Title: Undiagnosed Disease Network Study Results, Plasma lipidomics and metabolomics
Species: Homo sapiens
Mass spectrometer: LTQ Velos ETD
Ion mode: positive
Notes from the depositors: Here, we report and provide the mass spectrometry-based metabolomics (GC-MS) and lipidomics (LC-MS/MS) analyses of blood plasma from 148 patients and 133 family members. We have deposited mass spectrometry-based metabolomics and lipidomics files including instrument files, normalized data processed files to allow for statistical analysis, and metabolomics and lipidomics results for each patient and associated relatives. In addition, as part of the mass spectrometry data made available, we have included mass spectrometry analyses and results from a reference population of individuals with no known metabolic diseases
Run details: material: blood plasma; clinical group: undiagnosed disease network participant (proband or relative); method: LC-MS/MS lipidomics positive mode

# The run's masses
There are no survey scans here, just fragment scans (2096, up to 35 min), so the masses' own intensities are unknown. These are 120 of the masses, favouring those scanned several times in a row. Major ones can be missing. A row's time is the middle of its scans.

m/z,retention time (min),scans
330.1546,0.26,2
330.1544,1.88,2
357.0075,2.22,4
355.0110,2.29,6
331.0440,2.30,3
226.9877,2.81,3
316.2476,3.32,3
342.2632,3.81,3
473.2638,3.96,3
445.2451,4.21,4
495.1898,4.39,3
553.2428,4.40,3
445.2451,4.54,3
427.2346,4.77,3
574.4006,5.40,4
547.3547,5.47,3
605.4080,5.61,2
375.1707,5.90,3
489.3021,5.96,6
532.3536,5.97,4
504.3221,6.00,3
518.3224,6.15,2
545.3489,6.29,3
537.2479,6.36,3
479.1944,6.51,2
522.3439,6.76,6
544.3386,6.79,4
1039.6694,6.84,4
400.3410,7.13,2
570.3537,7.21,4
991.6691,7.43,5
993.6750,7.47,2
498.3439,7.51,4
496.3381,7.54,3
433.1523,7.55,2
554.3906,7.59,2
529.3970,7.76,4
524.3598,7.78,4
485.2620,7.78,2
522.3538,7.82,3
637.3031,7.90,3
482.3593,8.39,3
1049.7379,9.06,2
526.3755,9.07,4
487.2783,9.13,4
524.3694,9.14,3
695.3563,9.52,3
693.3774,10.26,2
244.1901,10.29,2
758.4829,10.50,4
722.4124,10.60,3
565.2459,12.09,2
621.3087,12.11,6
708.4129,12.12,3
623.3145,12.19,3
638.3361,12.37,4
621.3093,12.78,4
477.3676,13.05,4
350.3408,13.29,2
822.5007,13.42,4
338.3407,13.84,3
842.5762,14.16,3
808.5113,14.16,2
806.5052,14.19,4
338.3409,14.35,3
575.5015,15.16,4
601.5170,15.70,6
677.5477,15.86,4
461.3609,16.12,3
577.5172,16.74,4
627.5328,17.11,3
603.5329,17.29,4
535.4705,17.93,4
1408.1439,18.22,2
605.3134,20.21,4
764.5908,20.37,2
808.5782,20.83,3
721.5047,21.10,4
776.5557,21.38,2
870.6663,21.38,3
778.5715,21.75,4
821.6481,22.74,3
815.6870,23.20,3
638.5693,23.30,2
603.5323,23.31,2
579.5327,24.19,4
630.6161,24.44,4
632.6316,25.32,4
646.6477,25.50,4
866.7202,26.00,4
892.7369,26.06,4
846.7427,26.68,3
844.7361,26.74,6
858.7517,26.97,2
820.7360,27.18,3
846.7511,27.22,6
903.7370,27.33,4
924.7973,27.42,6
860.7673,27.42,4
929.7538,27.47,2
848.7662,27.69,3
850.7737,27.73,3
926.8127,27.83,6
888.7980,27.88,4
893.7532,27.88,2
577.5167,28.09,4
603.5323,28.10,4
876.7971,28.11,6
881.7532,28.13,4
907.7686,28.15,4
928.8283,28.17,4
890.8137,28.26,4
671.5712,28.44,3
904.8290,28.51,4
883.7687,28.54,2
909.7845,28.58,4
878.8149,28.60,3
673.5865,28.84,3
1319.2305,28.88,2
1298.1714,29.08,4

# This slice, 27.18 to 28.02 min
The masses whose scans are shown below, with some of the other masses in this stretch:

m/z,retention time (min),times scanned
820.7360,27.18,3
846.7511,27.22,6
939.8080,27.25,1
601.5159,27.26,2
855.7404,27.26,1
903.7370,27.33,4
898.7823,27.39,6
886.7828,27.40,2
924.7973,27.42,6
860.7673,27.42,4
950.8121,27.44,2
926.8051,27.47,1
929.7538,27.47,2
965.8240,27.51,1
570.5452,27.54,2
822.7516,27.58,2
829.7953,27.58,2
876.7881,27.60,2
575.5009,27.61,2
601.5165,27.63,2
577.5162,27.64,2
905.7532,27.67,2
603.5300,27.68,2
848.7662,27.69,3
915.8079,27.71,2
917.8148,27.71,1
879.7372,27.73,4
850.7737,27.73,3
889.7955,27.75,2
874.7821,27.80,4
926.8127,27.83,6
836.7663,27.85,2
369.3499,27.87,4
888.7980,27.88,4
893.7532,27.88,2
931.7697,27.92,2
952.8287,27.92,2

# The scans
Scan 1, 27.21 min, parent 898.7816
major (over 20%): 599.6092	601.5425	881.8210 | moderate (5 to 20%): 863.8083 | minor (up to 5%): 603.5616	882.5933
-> Tentative composition C57H104NO6+. (p = 0.72).
Assigned peaks: 601.5425: C39H71NO3+•; 599.6092: C42H79O+

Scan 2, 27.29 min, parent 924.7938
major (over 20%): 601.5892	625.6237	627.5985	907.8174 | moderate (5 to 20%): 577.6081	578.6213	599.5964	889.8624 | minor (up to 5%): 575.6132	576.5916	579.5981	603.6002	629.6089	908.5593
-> Tentative composition C59H106NO6+. This scan alone may not settle the call. Much of the strong signal is not assigned to this ion.

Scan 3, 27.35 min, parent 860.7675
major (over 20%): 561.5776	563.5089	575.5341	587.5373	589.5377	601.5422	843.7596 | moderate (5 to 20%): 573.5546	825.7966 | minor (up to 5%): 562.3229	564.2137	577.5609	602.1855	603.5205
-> Composition C54H102NO6+; not identified further.

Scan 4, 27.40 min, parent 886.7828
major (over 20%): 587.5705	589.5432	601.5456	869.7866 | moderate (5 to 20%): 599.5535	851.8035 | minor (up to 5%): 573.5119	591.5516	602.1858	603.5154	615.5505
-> Composition C56H104NO6+; not identified further. This scan alone may not settle the call.

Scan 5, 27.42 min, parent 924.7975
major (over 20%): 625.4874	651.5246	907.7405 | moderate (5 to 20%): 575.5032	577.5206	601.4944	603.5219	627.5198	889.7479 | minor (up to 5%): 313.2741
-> Tentative composition C59H106NO6+.

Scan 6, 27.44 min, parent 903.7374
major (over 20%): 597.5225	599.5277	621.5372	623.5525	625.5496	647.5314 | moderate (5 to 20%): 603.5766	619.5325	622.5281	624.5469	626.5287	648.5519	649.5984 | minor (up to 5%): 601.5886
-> Composition C57H100NaO6+; not identified further. This scan alone may not settle the call.

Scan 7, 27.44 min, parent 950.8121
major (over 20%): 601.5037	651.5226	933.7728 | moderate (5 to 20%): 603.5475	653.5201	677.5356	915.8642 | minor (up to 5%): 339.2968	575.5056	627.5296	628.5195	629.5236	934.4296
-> Tentative composition C61H108NO6+.

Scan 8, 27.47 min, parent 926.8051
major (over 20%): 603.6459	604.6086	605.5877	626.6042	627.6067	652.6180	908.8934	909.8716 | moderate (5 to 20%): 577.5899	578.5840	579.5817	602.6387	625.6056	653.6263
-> Composition C59H106NO6+; not identified further. What was isolated is the M+2 isotope of that ion.

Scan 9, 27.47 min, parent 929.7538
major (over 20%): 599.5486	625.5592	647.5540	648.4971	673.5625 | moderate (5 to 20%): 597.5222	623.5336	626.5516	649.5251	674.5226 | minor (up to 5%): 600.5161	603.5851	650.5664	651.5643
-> Composition C59H102NaO6+; not identified further. This scan alone may not settle the call.

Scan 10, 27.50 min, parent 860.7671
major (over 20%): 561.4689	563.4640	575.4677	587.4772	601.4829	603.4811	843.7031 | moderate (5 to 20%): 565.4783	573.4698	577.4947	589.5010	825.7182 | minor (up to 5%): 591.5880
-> Tentative composition C54H102NO6+. Much of the strong signal is not assigned to this ion.

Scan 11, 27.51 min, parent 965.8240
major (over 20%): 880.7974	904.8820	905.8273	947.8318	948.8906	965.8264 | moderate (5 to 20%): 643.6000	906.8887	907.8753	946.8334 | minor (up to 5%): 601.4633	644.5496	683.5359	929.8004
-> Tentative composition C61H109N2O6+. This ion alone may not settle the call.

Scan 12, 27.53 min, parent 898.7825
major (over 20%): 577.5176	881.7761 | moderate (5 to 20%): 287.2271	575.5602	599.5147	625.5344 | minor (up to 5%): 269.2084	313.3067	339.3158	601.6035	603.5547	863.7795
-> Tentative composition C57H104NO6+.
Assigned peaks: 577.5176: C37H69O4+

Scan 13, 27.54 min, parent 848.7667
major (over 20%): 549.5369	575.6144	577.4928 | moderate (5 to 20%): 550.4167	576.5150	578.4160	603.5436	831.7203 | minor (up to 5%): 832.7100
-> Tentative composition C53H102NO6+.

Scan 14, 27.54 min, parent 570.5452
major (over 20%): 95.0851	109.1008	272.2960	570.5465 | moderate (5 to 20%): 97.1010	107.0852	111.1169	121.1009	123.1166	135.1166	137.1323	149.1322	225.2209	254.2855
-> Fragments with one fitting formula: 149.1322 C11H17+, 137.1323 C10H17+, 135.1166 C10H15+, 123.1166 C9H15+, 121.1009 C9H13+, 111.1169 C8H15+, 109.1008 C8H13+, 107.0852 C8H11+, 97.1010 C7H13+, 95.0851 C7H11+. Formula: undetermined. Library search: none.

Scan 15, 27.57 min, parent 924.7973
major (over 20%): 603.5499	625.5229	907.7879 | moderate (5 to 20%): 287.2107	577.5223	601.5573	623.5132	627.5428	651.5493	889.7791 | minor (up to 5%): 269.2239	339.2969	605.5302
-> Tentative composition C59H106NO6+.

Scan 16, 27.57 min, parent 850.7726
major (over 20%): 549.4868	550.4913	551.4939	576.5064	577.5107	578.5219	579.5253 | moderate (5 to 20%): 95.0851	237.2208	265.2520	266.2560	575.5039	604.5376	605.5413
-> Composition C53H102NO6+; not identified further. What was isolated is the M+2 isotope of that ion.

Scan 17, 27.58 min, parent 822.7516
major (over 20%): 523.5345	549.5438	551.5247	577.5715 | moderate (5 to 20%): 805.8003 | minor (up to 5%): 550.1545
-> Tentative composition C51H100NO6+. This scan alone may not settle the call.

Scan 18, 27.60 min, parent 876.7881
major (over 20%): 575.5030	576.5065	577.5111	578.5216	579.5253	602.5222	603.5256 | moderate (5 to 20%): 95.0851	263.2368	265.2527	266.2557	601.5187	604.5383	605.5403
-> Tentative composition C55H104NO6+. What was isolated is the M+2 isotope of that ion.

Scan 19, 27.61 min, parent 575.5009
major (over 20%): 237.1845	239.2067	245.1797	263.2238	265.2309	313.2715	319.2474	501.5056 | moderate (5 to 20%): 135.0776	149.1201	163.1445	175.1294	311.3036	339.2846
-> Composition C37H67O4+; not identified further. This scan alone may not settle the call.

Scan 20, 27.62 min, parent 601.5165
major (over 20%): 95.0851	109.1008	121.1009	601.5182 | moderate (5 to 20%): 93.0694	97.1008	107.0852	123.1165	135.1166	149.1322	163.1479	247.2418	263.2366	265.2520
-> Tentative composition C39H69O4+. (p = 0.85).
Assigned peaks: 601.5182: C39H69O4+ (precursor); 265.2520: C18H33O+; 263.2366: C18H31O+; 247.2418: C18H31+; 163.1479: C12H19+; 149.1322: C11H17+; 135.1166: C10H15+; 123.1165: C9H15+; 121.1009: C9H13+; 109.1008: C8H13+; 107.0852: C8H11+; 97.1008: C7H13+; 95.0851: C7H11+; 93.0694: C7H9+

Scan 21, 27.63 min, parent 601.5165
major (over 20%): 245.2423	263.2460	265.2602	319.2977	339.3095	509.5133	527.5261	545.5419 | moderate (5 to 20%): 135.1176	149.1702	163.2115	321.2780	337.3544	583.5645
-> Tentative composition C39H69O4+. Much of the strong signal is not assigned to this ion.

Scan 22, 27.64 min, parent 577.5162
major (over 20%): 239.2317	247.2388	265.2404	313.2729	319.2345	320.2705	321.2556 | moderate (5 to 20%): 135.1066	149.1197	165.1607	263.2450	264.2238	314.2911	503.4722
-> Composition C37H69O4+; not identified further. This scan alone may not settle the call.

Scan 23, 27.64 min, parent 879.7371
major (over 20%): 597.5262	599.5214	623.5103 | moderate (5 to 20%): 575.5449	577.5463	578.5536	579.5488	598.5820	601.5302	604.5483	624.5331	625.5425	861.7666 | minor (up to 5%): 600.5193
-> Composition C55H100NaO6+; not identified further. This scan alone may not settle the call.

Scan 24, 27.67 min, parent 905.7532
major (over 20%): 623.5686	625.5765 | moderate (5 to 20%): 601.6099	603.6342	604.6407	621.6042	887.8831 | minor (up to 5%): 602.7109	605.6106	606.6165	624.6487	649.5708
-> Tentative composition C59H101O6+. This scan alone may not settle the call.

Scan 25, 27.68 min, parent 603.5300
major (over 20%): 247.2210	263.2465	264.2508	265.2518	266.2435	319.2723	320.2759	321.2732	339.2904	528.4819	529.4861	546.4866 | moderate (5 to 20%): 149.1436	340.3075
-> Composition C39H71O4+; not identified further. This scan alone may not settle the call.

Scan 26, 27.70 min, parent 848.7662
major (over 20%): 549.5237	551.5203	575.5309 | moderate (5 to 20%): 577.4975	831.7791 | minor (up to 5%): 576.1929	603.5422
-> Composition C53H102NO6+; not identified further. This scan alone may not settle the call.

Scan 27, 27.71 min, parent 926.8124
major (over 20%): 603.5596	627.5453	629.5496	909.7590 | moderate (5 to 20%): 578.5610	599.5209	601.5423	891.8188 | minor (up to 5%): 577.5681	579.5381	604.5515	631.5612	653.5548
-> Composition C59H108NO6+; not identified further. This scan alone may not settle the call.

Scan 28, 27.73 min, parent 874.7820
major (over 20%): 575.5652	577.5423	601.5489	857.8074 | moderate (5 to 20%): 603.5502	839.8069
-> Composition C55H104NO6+; not identified further. This scan alone may not settle the call. Much of the strong signal is not assigned to this ion.

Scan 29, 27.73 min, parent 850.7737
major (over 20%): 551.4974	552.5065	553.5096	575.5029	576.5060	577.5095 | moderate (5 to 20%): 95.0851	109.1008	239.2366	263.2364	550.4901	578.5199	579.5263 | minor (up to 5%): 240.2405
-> Composition C53H102NO6+; not identified further. What was isolated is the M+2 isotope of that ion.

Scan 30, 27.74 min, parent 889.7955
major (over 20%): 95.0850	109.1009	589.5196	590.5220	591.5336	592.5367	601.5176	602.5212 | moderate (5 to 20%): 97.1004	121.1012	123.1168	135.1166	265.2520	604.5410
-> Tentative composition C55H105N2O6+. This ion alone may not settle the call. (p = 0.62).
Assigned peaks: 604.5410: C39H72O4+•; 601.5176: C39H69O4+; 591.5336: C38H71O4+; 589.5196: C38H69O4+; 265.2520: C18H33O+; 135.1166: C10H15+; 123.1168: C9H15+; 121.1012: C9H13+; 109.1009: C8H13+; 97.1004: C7H13+; 95.0850: C7H11+

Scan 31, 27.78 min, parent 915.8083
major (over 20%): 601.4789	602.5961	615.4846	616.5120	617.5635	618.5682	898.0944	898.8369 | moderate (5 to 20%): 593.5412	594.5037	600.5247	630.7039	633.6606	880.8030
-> Tentative composition C57H107N2O6+. This ion alone may not settle the call.

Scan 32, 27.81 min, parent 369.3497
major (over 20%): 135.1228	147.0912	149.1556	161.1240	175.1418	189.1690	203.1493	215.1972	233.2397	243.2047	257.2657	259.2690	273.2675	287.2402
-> Tentative composition C27H45+. This scan alone may not settle the call. Much of the strong signal is not assigned to this ion.

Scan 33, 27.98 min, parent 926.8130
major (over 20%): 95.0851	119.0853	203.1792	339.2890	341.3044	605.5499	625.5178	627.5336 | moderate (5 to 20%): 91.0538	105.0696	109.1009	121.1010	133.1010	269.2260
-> [M+NH4]+ of TG 56:5, C59H104O6 (rule-based lipid annotation). Only the total of carbons and double bonds is known.
Assigned peaks: 627.5336: C41H71O4+; 625.5178: C41H69O4+; 605.5499: C39H73O4+; 341.3044: C21H41O3+; 339.2890: C21H39O3+; 269.2260: C20H29+; 203.1792: C15H23+; 133.1010: C10H13+; 121.1010: C9H13+; 119.0853: C9H11+; 109.1009: C8H13+; 105.0696: C8H9+; 95.0851: C7H11+; 91.0538: C7H7+

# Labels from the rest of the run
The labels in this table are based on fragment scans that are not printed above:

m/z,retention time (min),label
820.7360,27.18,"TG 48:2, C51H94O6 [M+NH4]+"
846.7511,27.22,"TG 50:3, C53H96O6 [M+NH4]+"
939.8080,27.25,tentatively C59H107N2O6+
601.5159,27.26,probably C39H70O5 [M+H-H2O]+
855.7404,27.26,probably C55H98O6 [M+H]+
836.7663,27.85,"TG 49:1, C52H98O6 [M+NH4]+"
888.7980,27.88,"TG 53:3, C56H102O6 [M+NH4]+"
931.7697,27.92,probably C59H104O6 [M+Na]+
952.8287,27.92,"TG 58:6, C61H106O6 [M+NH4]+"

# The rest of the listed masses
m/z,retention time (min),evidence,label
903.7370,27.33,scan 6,probably C57H100NaO6+
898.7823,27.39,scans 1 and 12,tentatively C57H104NO6+
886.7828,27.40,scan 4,probably C56H104NO6+
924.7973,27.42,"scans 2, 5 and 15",tentatively C59H106NO6+ (the spectrum may be mixed)
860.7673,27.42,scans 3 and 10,probably C54H102NO6+
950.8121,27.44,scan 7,tentatively C61H108NO6+
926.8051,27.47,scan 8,perhaps an isotope peak of C59H106NO6+
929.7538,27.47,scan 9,probably C59H102NaO6+
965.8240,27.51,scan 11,tentatively C61H109N2O6+
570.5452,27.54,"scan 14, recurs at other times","unlabelled (perhaps background, or a peak's tail)"
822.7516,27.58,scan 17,tentatively C51H100NO6+
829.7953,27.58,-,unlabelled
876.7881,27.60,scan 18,perhaps an isotope peak of C55H104NO6+
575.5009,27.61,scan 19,probably C37H67O4+
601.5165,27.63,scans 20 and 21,tentatively C39H69O4+
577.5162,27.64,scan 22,probably C37H69O4+
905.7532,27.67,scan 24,tentatively C59H101O6+
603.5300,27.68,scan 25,probably C39H71O4+
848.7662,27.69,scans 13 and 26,tentatively C53H102NO6+
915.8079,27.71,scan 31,tentatively C57H107N2O6+
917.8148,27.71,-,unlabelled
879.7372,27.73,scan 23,probably C55H100NaO6+
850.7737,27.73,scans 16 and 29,perhaps an isotope peak of C53H102NO6+
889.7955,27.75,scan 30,tentatively C55H105N2O6+
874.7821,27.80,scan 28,probably C55H104NO6+ (the spectrum may be mixed)
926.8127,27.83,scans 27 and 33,"TG 56:5, C59H104O6 [M+NH4]+"
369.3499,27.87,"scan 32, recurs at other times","tentatively C27H45+ (the spectrum may be mixed) (perhaps background, or a peak's tail)"
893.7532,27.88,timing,probably [M+Na]+ of the molecule that gives 888.7980 (TG 53:3)

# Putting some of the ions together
- At 27.88 min, 2 masses probably come from one molecule, TG 53:3 (C56H102O6): 888.7980 [M+NH4]+ and 893.7532 [M+Na]+.